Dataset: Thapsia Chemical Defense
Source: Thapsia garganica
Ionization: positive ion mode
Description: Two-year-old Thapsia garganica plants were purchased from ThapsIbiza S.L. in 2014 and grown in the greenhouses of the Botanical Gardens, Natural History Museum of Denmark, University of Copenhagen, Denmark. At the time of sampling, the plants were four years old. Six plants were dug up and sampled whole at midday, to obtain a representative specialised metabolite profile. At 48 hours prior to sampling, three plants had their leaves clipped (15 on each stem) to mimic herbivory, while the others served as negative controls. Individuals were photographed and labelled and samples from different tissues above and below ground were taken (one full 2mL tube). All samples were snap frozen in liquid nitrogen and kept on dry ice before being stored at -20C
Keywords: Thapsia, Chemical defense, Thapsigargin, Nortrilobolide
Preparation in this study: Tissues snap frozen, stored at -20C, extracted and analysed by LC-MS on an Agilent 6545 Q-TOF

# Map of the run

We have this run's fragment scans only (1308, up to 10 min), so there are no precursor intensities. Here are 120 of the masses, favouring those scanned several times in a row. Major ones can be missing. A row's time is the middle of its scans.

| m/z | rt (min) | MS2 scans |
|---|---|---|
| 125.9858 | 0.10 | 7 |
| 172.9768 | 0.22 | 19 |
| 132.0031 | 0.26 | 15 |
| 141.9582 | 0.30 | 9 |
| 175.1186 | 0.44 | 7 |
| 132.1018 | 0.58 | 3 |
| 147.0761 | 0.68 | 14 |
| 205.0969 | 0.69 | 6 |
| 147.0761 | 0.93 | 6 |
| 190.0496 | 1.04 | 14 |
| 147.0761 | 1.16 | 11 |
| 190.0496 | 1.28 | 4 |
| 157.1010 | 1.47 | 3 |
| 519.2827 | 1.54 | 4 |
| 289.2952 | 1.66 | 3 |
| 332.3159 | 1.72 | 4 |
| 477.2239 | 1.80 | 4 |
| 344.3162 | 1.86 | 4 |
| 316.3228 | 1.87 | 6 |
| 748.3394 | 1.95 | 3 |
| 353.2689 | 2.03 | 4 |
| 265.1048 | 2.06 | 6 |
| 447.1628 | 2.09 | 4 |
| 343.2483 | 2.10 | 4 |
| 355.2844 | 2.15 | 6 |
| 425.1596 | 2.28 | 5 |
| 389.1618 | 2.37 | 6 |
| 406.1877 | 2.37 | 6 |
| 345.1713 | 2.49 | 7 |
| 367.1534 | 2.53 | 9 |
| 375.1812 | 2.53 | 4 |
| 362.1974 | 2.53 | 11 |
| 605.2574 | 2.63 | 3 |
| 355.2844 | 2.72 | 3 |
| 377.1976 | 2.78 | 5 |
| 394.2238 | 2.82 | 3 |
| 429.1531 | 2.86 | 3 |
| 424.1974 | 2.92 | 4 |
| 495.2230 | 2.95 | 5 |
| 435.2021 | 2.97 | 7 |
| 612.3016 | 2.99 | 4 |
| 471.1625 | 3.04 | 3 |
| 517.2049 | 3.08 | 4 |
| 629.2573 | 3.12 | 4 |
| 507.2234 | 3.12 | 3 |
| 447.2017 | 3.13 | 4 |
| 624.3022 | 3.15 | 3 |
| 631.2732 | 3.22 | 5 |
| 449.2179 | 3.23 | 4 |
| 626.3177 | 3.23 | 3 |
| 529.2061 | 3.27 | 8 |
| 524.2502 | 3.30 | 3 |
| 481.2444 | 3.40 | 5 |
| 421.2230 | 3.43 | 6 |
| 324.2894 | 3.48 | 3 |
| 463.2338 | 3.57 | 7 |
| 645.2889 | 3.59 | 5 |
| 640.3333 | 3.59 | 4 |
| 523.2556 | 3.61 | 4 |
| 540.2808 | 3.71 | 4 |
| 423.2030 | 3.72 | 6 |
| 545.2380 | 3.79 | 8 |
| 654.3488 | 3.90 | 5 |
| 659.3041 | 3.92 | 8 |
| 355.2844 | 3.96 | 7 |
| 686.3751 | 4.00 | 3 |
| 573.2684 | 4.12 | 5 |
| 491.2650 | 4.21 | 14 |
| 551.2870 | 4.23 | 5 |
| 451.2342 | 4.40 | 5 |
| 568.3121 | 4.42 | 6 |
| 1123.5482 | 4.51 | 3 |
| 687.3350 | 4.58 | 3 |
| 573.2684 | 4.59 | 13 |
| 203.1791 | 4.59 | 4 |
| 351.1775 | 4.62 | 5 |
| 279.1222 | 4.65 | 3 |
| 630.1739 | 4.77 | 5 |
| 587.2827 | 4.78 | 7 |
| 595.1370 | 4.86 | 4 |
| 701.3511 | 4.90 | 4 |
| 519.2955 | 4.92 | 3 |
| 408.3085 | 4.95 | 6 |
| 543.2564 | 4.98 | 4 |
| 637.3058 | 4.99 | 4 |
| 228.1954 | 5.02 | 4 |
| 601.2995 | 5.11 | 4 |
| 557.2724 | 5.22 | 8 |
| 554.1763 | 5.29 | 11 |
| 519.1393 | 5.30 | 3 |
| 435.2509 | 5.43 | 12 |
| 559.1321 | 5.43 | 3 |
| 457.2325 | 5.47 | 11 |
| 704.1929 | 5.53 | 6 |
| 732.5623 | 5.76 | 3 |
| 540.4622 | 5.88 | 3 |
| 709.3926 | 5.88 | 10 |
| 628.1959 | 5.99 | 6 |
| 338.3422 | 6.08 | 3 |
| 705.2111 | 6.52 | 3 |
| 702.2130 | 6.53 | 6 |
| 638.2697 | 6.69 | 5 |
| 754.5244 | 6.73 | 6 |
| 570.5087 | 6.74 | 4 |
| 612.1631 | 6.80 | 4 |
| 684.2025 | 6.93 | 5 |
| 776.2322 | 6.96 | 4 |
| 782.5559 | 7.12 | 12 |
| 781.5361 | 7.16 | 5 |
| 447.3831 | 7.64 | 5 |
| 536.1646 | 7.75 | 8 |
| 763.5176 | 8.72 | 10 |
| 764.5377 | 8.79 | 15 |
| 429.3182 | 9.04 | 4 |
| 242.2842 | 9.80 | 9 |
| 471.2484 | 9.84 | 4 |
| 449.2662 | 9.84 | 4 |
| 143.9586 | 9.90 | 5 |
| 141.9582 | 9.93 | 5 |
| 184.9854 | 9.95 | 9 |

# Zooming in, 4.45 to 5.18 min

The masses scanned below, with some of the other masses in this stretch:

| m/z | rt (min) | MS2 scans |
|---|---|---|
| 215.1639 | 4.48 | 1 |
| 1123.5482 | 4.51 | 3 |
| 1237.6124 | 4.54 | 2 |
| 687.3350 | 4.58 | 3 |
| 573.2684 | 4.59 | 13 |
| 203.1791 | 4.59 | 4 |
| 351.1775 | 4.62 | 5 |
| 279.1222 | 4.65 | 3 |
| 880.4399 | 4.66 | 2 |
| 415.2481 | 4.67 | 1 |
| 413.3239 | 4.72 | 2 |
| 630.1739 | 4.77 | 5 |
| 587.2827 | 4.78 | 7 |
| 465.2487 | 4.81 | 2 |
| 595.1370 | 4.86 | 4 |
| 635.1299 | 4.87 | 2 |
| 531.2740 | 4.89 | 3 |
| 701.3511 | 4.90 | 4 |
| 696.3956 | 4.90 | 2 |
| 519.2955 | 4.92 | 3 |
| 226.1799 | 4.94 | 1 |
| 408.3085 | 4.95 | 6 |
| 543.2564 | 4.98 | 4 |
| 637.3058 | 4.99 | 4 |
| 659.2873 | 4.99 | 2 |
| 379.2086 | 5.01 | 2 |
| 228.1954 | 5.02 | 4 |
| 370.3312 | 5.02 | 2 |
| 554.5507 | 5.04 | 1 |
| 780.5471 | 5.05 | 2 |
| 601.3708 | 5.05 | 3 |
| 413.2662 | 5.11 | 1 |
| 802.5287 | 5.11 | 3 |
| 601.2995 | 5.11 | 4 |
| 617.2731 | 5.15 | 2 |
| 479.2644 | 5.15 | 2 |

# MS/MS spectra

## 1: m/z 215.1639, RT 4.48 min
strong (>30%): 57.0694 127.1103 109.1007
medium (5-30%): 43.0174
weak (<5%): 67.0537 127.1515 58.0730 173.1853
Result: The ion is C12H23O3+. Estimated probability 0.99.
Peaks: 127.1103: C8H15O+ (loss of C4H8O2); 109.1007: C8H13+ (loss of C4H10O3); 57.0694: C4H9+ (loss of C8H14O3); 43.0174: C2H3O+ (loss of C10H20O2)

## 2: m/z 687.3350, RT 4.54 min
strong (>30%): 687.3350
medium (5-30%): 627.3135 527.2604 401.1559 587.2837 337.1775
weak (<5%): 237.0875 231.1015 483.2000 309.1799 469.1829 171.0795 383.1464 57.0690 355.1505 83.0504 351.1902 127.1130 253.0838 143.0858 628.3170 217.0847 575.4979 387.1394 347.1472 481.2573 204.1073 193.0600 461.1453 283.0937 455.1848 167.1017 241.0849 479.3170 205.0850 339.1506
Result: Ion C35H52NaO12+, likely [M+Na]+ of C35H52O12; structure open. Estimated probability 0.94. Class: Carboxylic acids and derivatives.
Ranked candidates for C35H52O12 [M+Na]+: CC=C(C)C(=O)OC1C(C)=C2C(C1OC(=O)CCCCCCC)C(C)(OC(C)=O)CC(OC(=O)C(C)CC)C1(O)C2OC(=O)C1(C)O 0.22; CC=C(C)C(=O)OC1C(C)=C2C(C1OC(=O)CCCC(C)CC)C(C)(OC(C)=O)CC(OC(=O)C(C)CC)C1(O)C2OC(=O)C1(C)O 0.07; CC=C(C)C(=O)OC1C(C)=C2C(C1OC(=O)CCCCC(C)C)C(C)(OC(C)=O)CC(OC(=O)C(C)CC)C1(O)C2OC(=O)C1(C)O 0.03; other 0.68
Peaks: 687.3350: C35H52NaO12+ precursor; 587.2837: C32H43O10+; 481.2573: C29H37O6+; 469.1829: C24H30NaO8+; 401.1559: C20H26NaO7+; 387.1394: C19H24NaO7+; 355.1505: C19H24NaO5+; 347.1472: C19H23O6+; 283.0937: C15H16NaO4+; 241.0849: C15H13O3+; 237.0875: C14H14NaO2+; 231.1015: C14H15O3+; 217.0847: C13H13O3+; 205.0850: C12H13O3+; 171.0795: C12H11O+; 143.0858: C11H11+; 57.0690: C4H9+

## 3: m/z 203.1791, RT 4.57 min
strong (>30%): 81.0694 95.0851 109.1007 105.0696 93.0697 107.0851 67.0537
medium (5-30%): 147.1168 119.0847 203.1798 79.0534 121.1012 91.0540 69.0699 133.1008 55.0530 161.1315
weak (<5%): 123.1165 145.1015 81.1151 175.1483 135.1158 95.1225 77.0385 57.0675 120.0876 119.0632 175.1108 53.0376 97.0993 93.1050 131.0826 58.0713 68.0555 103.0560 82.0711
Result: The ion is C15H23+. Estimated probability 1.00.
Peaks: 203.1798: C15H23+ precursor; 161.1315: C12H17+ (loss of C3H6); 147.1168: C11H15+ (loss of C4H8); 145.1015: C11H13+ (loss of C4H10); 133.1008: C10H13+ (loss of C5H10); 123.1165: C9H15+ (loss of C6H8); 121.1012: C9H13+ (loss of C6H10); 119.0847: C9H11+ (loss of C6H12); 109.1007: C8H13+ (loss of C7H10); 107.0851: C8H11+ (loss of C7H12); 105.0696: C8H9+ (loss of C7H14); 95.0851: C7H11+ (loss of C8H12); 93.0697: C7H9+ (loss of C8H14); 91.0540: C7H7+ (loss of C8H16); 81.0694: C6H9+ (loss of C9H14); 79.0534: C6H7+ (loss of C9H16); 69.0699: C5H9+ (loss of C10H14); 67.0537: C5H7+ (loss of C10H16)

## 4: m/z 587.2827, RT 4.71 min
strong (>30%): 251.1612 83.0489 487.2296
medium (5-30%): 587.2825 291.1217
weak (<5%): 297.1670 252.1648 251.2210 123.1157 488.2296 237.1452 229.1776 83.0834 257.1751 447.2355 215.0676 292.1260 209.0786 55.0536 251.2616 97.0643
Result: Ion C30H44NaO10+, likely [M+Na]+ of C30H44O10; structure open. Estimated probability 0.98. Class: Benzodioxoles.
Peaks: 587.2825: C30H44NaO10+ precursor; 297.1670: C14H26NaO5+; 291.1217: C16H19O5+; 251.1612: C13H24NaO3+; 83.0489: C5H7O+

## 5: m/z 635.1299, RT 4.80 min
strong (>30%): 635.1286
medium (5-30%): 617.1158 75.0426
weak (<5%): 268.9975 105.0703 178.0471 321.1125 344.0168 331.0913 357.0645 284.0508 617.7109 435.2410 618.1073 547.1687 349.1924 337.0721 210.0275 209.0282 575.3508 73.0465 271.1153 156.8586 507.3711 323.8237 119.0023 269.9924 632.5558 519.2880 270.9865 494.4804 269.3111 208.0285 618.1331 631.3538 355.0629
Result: C23H28FN4O14S+ fits the precursor's mass; [M+H]+ of C23H27FN4O14S. Structure not assigned.
Peaks: 635.1286: C23H28FN4O14S+ precursor; 617.1158: C23H26FN4O13S+ (loss of H2O); 271.1153: C14H20FO2S+

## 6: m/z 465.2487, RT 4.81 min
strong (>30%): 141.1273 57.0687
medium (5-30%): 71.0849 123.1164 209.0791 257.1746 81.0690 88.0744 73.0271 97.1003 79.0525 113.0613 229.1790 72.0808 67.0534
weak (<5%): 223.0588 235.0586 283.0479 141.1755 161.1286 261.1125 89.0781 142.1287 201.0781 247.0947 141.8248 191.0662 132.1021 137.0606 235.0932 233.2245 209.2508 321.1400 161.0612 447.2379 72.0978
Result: Small ions: 141.1273 C9H17O+, 123.1164 C9H15+, 97.1003 C7H13+, 81.0690 C6H9+, 72.0808 C4H10N+, 71.0849 C5H11+, 67.0534 C5H7+.

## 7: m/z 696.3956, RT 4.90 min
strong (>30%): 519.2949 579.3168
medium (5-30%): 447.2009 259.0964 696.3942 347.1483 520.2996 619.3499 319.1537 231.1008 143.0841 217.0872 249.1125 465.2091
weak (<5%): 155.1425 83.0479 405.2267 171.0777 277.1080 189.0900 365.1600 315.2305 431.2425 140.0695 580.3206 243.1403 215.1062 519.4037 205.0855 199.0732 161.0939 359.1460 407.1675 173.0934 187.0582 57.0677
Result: The ion is C36H58NO12+. Estimated probability 0.92. Class: Carboxylic acids and derivatives.
Peaks: 696.3942: C36H58NO12+ precursor; 579.3168: C34H45NO7+•; 519.2949: C29H43O8+ (loss of C7H15NO4); 465.2091: C24H33O9+; 447.2009: C24H31O8+; 405.2267: C23H33O6+; 347.1483: C19H23O6+; 319.1537: C18H23O5+; 259.0964: C15H15O4+; 231.1008: C14H15O3+; 155.1425: C10H19O+; 143.0841: C11H11+; 83.0479: C5H7O+

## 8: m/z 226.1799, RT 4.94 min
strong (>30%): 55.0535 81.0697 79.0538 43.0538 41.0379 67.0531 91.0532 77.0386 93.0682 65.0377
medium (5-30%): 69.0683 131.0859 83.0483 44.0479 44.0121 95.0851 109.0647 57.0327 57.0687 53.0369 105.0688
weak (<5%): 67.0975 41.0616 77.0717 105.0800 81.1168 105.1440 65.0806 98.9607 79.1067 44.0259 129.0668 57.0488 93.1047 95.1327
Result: The ion is C13H24NO2+. Estimated probability 0.99.
Peaks: 131.0859: C10H11+; 109.0647: C7H9O+ (loss of C6H15NO); 105.0688: C8H9+; 95.0851: C7H11+ (loss of C6H13NO2); 91.0532: C7H7+; 83.0483: C5H7O+ (loss of C8H17NO); 81.0697: C6H9+ (loss of C7H15NO2); 79.0538: C6H7+ (loss of C7H17NO2); 77.0386: C6H5+; 67.0531: C5H7+ (loss of C8H17NO2); 65.0377: C5H5+ (loss of C8H19NO2); 57.0687: C4H9+ (loss of C9H15NO2); 57.0327: C3H5O+ (loss of C10H19NO); 55.0535: C4H7+ (loss of C9H17NO2); 44.0121: CH2NO+ (loss of C12H22O); 43.0538: C3H7+ (loss of C10H17NO2); 41.0379: C3H5+ (loss of C10H19NO2)

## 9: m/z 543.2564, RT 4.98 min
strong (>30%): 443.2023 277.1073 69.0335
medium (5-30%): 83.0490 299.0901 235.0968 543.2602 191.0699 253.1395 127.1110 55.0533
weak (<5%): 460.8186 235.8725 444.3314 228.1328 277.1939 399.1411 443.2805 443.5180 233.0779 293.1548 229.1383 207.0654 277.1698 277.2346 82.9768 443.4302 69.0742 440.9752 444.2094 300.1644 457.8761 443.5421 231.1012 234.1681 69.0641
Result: Ion C28H40NaO9+, likely [M+Na]+ of C28H40O9; structure open. Estimated probability 0.96.
Peaks: 543.2602: C28H40NaO9+ precursor; 443.2023: C23H32NaO7+ (loss of C5H8O2); 299.0901: C17H15O5+; 253.1395: C12H22NaO4+; 191.0699: C11H11O3+; 127.1110: C8H15O+; 83.0490: C5H7O+; 69.0335: C4H5O+; 55.0533: C4H7+

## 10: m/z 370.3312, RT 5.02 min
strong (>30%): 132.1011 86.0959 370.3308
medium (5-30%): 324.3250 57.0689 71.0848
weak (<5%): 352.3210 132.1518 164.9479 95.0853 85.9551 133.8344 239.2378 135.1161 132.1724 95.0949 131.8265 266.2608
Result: Ion C22H44NO3+, likely [M+H]+ of C22H43NO3; structure open. Estimated probability 0.97. Class: Carboxylic acids and derivatives.
Peaks: 370.3308: C22H44NO3+ precursor; 352.3210: C22H42NO2+ (loss of H2O); 324.3250: C21H42NO+ (loss of CH2O2); 132.1011: C6H14NO2+; 86.0959: C5H12N+; 71.0848: C5H11+; 57.0689: C4H9+

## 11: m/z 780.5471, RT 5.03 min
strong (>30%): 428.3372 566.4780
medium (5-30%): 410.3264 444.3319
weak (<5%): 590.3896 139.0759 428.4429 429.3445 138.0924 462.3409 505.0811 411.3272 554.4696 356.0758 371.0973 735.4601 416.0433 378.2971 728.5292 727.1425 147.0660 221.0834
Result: Best ion formula, uncertain: C40H78NO13+.

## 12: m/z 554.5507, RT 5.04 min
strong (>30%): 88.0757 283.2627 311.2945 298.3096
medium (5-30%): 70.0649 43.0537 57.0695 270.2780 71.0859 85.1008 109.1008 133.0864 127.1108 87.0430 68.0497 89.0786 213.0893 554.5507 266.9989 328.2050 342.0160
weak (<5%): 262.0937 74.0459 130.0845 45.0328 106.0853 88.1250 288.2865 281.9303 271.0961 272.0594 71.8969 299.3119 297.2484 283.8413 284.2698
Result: The ion is C35H72NO3+. Estimated probability 0.99.
Peaks: 554.5507: C35H72NO3+ precursor; 311.2945: C20H39O2+; 298.3096: C19H40NO+; 283.2627: C18H35O2+; 270.2780: C17H36NO+; 127.1108: C8H15O+; 109.1008: C8H13+; 87.0430: C4H7O2+; 85.1008: C6H13+; 71.0859: C5H11+; 57.0695: C4H9+; 43.0537: C3H7+

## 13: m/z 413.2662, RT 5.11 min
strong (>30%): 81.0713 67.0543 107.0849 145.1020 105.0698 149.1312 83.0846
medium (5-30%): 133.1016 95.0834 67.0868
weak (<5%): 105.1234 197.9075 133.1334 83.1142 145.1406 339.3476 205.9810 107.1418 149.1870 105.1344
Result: Ion C24H38NaO4+, likely [M+Na]+ of C24H38O4; structure open. Estimated probability 0.82. Class: Steroids and steroid derivatives.
Ranked candidates for C24H38O4 [M+Na]+: 3a,7k-chenodeoxy-cholic-acid, CC(CCC(=O)O)C1CCC2C3C(=O)CC4CC(O)CCC4(C)C3CCC12C 0.23; 12-Ketolithocholic acid, CC(CCC(=O)O)C1CCC2C3CCC4CC(O)CCC4(C)C3CC(=O)C12C 0.17; 12alpha-hydroxy-3-oxo-5beta-cholan-24-oate, CC(CCC(=O)O)C1CCC2C3CCC4CC(=O)CCC4(C)C3CC(O)C12C 0.11; Apocholic acid, CC(CCC(=O)O)C1CCC2=C3CCC4CC(O)CCC4(C)C3CC(O)C21C 0.10; CC(CCC(=O)O)C1CCC2C3CC(=O)C4CC(O)CCC4(C)C3CCC12C 0.04; other 0.35
Peaks: 149.1312: C11H17+; 133.1016: C10H13+; 107.0849: C8H11+; 105.0698: C8H9+; 83.0846: C6H11+; 67.0543: C5H7+

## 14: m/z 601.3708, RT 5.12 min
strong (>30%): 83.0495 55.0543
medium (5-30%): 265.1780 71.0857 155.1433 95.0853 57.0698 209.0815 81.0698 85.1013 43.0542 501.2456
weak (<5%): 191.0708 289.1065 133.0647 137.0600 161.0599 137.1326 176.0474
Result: Small ions: 95.0853 C7H11+, 85.1013 C6H13+, 81.0698 C6H9+, 71.0857 C5H11+, 57.0698 C4H9+, 55.0543 C4H7+, 43.0542 C3H7+.

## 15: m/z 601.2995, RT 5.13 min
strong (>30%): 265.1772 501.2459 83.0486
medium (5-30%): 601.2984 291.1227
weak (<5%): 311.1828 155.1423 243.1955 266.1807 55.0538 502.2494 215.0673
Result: Ion C31H46NaO10+, likely [M+Na]+ of C31H46O10; structure open. Estimated probability 0.92.
Ranked candidates for C31H46O10 [M+Na]+: CC=C(C)C(=O)OC(c1cc(OC)c2c(c1)OCO2)C(C)OC(=O)C(C)(O)C(C)OC(=O)CCCCCCCCC (in silico) 0.22; other 0.78
Peaks: 601.2984: C31H46NaO10+ precursor; 311.1828: C15H28NaO5+; 291.1227: C16H19O5+; 265.1772: C14H26NaO3+; 83.0486: C5H7O+

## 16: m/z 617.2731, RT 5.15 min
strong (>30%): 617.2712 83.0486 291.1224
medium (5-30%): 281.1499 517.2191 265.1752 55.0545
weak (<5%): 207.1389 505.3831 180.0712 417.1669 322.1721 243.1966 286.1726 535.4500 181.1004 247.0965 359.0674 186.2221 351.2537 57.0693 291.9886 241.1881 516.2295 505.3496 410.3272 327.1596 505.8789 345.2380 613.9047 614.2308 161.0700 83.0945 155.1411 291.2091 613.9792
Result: Comes out with scan 15, and the two masses fit one molecule, C31H46O10, as [M+Na]+ there and [M+K]+ here. Going by this scan only: Small ions: 83.0486 C5H7O+, 57.0693 C4H9+, 55.0545 C4H7+.

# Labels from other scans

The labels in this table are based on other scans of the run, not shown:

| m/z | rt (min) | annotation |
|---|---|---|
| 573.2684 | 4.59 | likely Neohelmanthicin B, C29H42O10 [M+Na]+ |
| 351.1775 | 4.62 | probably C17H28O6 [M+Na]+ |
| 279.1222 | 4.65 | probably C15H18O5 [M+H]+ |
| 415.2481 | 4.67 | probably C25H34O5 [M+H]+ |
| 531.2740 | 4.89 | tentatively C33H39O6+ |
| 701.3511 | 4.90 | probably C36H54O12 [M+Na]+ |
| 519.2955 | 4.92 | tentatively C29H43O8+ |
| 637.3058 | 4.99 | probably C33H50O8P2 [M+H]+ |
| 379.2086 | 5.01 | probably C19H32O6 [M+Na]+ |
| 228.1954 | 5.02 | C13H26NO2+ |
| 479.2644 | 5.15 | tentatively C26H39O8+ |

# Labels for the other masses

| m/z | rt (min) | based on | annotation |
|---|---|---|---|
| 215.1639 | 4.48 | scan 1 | C12H23O3+ |
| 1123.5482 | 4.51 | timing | probably [2M+Na]+ of the molecule that gives 573.2684 (likely Neohelmanthicin B) |
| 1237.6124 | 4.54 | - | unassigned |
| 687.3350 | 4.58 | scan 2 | probably C35H52O12 [M+Na]+ |
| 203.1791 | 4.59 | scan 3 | C15H23+ |
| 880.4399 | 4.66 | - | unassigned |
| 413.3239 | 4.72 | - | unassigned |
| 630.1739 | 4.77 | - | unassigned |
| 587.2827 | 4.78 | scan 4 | probably C30H44O10 [M+Na]+ |
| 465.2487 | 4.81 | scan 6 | unassigned |
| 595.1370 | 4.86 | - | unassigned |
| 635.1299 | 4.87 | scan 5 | probably C23H27FN4O14S [M+H]+ |
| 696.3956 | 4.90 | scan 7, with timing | probably [M+NH4]+ of the molecule that gives 701.3511 (C36H54O12) |
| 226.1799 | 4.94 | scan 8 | C13H24NO2+ |
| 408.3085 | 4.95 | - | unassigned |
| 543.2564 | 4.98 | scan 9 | probably C28H40O9 [M+Na]+ |
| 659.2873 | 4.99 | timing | probably [M+Na]+ of the molecule that gives 637.3058 (C33H50O8P2) |
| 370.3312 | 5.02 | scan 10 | probably C22H43NO3 [M+H]+ |
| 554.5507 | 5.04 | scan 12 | C35H72NO3+ |
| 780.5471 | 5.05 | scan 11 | tentatively C40H78NO13+ |
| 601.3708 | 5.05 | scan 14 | unassigned |
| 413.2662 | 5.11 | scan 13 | probably C24H38O4 [M+Na]+ |
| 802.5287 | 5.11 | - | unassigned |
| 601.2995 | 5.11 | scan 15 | probably C31H46O10 [M+Na]+ |
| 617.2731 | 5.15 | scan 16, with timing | probably [M+K]+ of the molecule that gives 601.2995 (C31H46O10) |

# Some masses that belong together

- At 4.59 min, 2 masses probably come from one molecule, likely Neohelmanthicin B (C29H42O10): 573.2684 [M+Na]+ and 1123.5482 [2M+Na]+.
- At 4.90 min, 2 masses probably come from one molecule, C36H54O12: 701.3511 [M+Na]+ and 696.3956 [M+NH4]+.
- At 4.99 min, 2 masses probably come from one molecule, C33H50O8P2: 637.3058 [M+H]+ and 659.2873 [M+Na]+.
- At 5.11 min, 2 masses probably come from one molecule, C31H46O10: 601.2995 [M+Na]+ and 617.2731 [M+K]+.